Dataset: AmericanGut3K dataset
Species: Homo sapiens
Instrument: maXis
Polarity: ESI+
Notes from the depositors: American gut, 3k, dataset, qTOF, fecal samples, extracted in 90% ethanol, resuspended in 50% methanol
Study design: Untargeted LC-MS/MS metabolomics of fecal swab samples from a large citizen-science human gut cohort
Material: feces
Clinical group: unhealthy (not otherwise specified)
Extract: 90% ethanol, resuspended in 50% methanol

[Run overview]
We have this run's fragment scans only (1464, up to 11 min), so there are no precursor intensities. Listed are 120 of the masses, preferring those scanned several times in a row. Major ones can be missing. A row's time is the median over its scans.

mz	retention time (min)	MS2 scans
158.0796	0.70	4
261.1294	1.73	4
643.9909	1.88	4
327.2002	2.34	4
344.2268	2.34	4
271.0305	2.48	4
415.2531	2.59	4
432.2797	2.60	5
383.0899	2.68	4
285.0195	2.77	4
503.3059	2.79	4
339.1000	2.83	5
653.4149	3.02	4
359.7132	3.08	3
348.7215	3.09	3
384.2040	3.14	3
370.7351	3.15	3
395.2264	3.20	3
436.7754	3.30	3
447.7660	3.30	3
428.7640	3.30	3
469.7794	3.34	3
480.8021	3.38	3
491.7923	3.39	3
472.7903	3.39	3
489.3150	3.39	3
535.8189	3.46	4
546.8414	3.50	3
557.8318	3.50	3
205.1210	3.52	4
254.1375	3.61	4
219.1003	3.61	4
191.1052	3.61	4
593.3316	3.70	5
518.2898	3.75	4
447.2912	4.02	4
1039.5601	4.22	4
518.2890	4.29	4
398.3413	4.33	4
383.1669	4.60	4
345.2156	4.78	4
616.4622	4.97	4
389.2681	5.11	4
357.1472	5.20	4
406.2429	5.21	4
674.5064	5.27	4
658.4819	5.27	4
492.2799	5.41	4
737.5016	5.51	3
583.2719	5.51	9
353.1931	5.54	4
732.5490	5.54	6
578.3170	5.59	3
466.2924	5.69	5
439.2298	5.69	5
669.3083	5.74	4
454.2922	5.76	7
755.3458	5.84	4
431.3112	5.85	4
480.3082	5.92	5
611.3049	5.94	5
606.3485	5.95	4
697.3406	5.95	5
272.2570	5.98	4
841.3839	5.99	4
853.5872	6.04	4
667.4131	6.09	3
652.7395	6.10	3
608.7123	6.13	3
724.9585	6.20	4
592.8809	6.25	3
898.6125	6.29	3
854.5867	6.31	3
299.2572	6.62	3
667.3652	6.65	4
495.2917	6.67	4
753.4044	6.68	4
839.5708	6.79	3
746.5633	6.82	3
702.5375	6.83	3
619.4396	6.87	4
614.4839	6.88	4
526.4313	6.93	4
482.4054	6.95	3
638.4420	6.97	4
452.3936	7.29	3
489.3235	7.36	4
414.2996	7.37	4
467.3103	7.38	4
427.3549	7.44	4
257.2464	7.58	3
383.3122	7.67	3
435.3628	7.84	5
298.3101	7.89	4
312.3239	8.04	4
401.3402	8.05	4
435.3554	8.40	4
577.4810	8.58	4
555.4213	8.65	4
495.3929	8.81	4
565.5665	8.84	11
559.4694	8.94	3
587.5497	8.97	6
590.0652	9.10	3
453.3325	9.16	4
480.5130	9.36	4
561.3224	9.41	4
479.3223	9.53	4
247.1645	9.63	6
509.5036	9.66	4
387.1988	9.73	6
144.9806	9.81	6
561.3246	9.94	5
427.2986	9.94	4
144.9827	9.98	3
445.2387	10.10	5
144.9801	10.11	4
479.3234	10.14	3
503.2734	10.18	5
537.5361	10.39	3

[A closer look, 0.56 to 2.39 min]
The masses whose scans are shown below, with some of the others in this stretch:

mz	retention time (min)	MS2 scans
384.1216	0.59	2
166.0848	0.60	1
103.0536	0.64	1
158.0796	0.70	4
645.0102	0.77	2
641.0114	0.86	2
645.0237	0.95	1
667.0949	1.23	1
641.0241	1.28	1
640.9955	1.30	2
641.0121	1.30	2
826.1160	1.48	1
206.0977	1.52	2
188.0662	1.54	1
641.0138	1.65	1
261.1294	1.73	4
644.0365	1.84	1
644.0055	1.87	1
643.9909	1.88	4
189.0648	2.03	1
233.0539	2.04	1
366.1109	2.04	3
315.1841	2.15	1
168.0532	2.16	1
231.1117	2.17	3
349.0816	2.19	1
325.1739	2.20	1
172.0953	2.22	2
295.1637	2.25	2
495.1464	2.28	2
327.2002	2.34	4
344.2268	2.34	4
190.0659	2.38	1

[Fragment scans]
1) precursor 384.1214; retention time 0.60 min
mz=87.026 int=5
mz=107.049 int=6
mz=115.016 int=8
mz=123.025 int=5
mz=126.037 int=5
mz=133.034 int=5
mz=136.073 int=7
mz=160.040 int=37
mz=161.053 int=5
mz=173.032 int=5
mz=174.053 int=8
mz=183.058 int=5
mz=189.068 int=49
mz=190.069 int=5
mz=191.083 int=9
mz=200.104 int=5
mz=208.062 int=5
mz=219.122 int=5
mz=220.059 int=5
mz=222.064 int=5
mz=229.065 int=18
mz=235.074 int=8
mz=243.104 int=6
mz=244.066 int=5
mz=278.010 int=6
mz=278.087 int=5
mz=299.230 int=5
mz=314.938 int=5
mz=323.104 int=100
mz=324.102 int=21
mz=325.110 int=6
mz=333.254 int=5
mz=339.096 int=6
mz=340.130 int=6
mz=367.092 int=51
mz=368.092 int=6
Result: Best ion formula, uncertain: C16H22N3O6S+. Estimated probability 0.71.

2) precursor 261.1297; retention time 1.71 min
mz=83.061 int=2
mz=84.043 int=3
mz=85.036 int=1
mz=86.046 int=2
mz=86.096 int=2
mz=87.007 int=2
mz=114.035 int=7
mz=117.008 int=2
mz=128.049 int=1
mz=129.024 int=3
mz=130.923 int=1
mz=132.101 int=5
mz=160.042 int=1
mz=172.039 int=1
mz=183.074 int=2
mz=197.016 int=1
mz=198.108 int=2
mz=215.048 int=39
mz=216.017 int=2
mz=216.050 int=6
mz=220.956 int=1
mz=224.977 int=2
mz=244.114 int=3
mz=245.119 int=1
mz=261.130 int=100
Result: Best ion formula, uncertain: C10H22NaO6+. This ion alone may not settle the call.

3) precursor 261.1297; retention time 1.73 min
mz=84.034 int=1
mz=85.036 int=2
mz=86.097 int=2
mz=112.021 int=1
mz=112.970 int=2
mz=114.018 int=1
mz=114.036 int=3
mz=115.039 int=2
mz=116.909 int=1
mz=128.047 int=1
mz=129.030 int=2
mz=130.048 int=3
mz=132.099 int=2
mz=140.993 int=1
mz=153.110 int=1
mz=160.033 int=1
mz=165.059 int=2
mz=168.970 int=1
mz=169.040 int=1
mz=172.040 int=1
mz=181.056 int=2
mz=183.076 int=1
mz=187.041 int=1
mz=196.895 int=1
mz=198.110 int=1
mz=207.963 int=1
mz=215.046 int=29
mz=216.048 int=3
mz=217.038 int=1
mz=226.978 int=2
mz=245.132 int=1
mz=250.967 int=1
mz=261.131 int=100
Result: Best ion formula, uncertain: C10H22NaO6+. This ion alone may not settle the call.

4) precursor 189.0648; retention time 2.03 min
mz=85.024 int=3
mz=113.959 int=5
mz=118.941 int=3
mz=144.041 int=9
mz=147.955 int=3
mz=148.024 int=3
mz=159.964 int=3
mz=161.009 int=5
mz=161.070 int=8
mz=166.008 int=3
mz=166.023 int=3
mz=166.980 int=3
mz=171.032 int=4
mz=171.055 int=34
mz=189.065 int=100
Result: Mass differences fit H2O to 171.055, CO to 161.070. Best ion formula, uncertain: C10H9N2O2+. The call may need more than this one scan. Estimated probability 0.75.
Candidates for C10H8N2O2 [M+H]+, with the chance of each:
6-(6-oxo-1H-pyridin-2-yl)-1H-pyridin-2-one, O=c1cccc(-c2cccc(=O)[nH]2)[nH]1 0.25
5-(6-oxo-1H-pyridin-3-yl)-1H-pyridin-2-one, O=c1ccc(-c2ccc(=O)[nH]c2)c[nH]1 0.06
O=c1[nH]cc2c3c(c[nH]c(=O)c13)CC2 0.03
other 0.66

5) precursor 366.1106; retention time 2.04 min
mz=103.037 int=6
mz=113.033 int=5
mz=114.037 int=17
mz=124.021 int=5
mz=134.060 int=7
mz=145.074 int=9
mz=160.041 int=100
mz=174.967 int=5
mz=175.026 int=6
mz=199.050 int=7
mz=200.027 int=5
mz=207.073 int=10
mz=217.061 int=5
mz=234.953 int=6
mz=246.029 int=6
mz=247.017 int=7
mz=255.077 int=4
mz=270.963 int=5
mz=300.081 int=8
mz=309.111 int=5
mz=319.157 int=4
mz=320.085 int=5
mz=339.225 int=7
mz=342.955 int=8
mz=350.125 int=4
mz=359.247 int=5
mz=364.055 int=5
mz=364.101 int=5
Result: Composition C16H20N3O5S+; not identified further. This scan alone may not settle the call.

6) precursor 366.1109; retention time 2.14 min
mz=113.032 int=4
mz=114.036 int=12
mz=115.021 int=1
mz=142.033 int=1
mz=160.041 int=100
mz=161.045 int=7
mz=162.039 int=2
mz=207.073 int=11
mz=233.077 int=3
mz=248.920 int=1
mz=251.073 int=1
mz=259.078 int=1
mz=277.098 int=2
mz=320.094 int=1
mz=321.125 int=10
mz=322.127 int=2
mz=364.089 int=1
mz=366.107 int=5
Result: Composition C16H20N3O5S+; not identified further. This scan alone may not settle the call.

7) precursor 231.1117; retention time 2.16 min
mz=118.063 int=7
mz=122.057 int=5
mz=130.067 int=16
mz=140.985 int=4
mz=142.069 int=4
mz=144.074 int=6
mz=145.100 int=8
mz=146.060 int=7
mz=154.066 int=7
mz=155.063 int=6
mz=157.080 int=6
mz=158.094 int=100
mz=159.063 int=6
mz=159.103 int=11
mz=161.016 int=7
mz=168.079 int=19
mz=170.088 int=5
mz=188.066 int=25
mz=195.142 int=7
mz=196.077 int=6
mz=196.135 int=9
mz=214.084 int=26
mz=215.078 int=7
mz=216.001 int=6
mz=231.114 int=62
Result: Mass differences fit NH3 to 214.084. Best ion formula, uncertain: C13H15N2O2+. This scan alone may not settle the call. Some main peaks are unassigned, so the spectrum may be mixed.

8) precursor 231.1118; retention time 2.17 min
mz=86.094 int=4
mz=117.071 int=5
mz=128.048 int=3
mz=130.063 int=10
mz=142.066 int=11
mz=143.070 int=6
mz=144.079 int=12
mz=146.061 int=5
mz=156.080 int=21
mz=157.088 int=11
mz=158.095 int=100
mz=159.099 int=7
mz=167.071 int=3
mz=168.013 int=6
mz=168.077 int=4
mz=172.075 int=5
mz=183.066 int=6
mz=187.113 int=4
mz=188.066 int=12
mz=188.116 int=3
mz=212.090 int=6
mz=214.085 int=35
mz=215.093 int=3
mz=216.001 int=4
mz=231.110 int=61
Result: Mass differences fit NH3 to 214.085, C2H5NO2 to 156.080. Fragments with one fitting formula: 158.095 C11H12N+, 156.080 C11H10N+, 142.066 C10H8N+. Tentative formulas, best first: C13H15N2O2+, score 0.94. If right, neutral C13H14N2O2, [M+H]+. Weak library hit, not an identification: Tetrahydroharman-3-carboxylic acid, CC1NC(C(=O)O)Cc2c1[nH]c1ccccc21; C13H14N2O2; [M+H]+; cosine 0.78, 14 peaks.

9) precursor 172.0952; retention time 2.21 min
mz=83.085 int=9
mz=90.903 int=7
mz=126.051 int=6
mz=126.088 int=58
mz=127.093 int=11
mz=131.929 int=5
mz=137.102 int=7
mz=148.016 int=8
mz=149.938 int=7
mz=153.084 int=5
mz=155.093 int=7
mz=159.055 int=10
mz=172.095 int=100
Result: Mass differences fit CH2O2 to 126.088. Fragments with one fitting formula: 83.085 C6H11+. No confident formula. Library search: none.

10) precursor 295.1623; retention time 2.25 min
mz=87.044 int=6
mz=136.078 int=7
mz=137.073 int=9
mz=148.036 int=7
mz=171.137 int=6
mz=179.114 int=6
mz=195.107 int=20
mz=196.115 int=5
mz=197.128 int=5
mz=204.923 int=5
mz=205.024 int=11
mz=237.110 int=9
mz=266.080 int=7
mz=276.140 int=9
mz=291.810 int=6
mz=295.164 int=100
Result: Best ion formula, uncertain: C13H24N2NaO4+. This scan alone may not settle the call.

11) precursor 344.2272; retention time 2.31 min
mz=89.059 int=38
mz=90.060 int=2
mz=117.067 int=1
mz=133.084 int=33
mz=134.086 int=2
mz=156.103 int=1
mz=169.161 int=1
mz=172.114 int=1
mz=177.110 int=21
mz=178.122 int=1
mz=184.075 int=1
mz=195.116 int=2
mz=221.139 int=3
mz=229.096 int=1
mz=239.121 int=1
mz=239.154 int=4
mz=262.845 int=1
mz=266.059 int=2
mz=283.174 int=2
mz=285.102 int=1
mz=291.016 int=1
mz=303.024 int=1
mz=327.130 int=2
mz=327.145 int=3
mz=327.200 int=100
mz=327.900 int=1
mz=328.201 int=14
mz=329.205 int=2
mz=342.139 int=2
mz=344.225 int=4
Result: Mass differences fit NH3 to 327.200. Likely heptaethylene glycol, OCCOCCOCCOCCOCCOCCOCCO (C14H30O8, [M+NH4]+). This scan alone may not settle the call. Estimated probability 0.89.
Candidates for C14H30O8 [M+NH4]+, with the chance of each:
heptaethylene glycol, OCCOCCOCCOCCOCCOCCOCCO 0.89
other 0.11

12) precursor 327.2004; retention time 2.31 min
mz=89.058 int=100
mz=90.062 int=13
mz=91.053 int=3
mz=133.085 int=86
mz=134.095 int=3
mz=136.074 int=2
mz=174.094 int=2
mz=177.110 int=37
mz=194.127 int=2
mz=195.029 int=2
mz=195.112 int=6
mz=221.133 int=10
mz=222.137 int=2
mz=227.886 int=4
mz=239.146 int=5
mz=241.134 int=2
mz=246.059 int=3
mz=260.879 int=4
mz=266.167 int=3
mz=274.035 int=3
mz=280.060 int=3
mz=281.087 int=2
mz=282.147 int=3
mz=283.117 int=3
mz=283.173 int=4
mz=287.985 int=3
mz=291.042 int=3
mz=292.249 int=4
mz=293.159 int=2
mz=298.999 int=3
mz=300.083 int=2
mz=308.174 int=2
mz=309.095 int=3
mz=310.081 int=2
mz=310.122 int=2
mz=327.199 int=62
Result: Comes out with scan 11, and the two masses fit one molecule, C14H30O8, as [M+NH4]+ there and [M+H]+ here. That would make the ion C14H31O8+.

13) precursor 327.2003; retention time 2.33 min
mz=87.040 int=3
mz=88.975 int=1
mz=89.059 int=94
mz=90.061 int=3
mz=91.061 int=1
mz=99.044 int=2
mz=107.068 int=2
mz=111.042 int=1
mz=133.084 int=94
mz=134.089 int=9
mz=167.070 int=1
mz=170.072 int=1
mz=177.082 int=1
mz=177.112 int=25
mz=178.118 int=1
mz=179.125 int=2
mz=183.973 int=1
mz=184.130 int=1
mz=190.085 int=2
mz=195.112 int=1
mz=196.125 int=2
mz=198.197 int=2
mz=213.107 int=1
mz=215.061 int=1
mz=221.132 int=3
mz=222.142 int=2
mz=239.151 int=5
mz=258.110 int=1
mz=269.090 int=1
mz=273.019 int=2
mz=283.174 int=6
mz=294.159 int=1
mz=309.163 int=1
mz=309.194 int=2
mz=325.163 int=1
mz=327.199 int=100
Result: Appears at about the same time as scan 11, and the two masses fit one molecule, C14H30O8, as [M+NH4]+ there and [M+H]+ here. heptaethylene glycol, OCCOCCOCCOCCOCCOCCOCCO; C14H30O8, [M+H]+. No standard was run. Estimated probability 0.92. Class: Organooxygen compounds. This scan alone may not settle the call.
Candidates for C14H30O8 [M+H]+, with the chance of each:
heptaethylene glycol, OCCOCCOCCOCCOCCOCCOCCO 0.92
other 0.08

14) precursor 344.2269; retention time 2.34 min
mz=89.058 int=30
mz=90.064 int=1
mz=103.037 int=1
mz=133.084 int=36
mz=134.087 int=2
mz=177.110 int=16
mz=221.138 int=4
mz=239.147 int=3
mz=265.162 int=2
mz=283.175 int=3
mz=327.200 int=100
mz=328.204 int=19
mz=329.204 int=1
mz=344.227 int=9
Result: Mass differences fit NH3 to 327.200. Likely heptaethylene glycol, OCCOCCOCCOCCOCCOCCOCCO (C14H30O8, [M+NH4]+). Estimated probability 0.89. Class: Organooxygen compounds. This scan alone may not settle the call.
Candidates for C14H30O8 [M+NH4]+, with the chance of each:
heptaethylene glycol, OCCOCCOCCOCCOCCOCCOCCO 0.89
other 0.11

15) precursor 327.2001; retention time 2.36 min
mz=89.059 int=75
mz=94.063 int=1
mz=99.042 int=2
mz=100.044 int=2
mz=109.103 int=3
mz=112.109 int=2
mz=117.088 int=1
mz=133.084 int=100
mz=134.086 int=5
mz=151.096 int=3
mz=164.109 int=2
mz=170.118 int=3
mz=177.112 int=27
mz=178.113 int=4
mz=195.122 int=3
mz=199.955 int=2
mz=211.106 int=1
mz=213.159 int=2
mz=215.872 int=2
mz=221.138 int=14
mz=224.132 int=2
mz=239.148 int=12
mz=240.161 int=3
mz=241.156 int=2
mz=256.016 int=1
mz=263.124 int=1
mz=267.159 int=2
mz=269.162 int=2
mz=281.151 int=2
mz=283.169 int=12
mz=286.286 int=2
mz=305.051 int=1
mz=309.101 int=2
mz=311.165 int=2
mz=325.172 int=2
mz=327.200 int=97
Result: Appears at about the same time as scan 11, and the two masses fit one molecule, C14H30O8, as [M+NH4]+ there and [M+H]+ here. The ion is then C14H31O8+.

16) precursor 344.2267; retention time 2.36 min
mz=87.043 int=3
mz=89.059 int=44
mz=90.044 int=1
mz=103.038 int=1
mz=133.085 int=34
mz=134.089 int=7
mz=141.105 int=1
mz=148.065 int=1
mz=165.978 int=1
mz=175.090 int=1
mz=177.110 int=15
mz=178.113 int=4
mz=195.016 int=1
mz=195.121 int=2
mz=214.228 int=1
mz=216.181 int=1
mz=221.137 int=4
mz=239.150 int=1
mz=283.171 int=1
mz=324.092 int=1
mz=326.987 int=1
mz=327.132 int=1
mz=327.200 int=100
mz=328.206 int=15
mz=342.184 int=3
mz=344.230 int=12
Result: Mass differences fit NH3 to 327.200. Likely heptaethylene glycol, OCCOCCOCCOCCOCCOCCOCCO (C14H30O8, [M+NH4]+). This scan alone may not settle the call. Estimated probability 0.89.
Candidates for C14H30O8 [M+NH4]+, with the chance of each:
heptaethylene glycol, OCCOCCOCCOCCOCCOCCOCCO 0.89
other 0.11

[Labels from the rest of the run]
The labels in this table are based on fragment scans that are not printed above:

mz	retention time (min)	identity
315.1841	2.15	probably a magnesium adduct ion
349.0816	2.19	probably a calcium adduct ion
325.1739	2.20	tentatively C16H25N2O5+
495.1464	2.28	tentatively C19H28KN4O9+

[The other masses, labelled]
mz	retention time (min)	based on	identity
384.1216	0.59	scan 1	tentatively C16H22N3O6S+
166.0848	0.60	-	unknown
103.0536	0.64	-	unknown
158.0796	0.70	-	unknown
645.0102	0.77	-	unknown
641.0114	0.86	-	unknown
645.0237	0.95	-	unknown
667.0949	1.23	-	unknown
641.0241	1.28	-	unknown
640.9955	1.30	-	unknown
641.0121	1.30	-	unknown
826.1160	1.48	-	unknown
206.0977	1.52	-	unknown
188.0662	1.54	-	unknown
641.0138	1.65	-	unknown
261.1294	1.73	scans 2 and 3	tentatively C10H22NaO6+
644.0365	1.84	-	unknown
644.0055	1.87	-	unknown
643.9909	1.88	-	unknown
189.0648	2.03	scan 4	tentatively C10H9N2O2+
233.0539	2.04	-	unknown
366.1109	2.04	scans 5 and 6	probably C16H20N3O5S+
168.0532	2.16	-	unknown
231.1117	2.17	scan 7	tentatively C13H15N2O2+ (the spectrum may be mixed)
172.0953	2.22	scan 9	unknown
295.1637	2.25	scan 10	tentatively C13H24N2NaO4+
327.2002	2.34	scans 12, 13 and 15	likely heptaethylene glycol, C14H30O8 [M+H]+, usually a lab contaminant
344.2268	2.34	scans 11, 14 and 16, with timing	probably [M+NH4]+ of the molecule that gives 327.2002 (likely heptaethylene glycol), usually a lab contaminant
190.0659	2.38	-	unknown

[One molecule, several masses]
- At 2.34 min, 2 masses probably come from one molecule, likely heptaethylene glycol (C14H30O8), usually a lab contaminant: 327.2002 [M+H]+ and 344.2268 [M+NH4]+.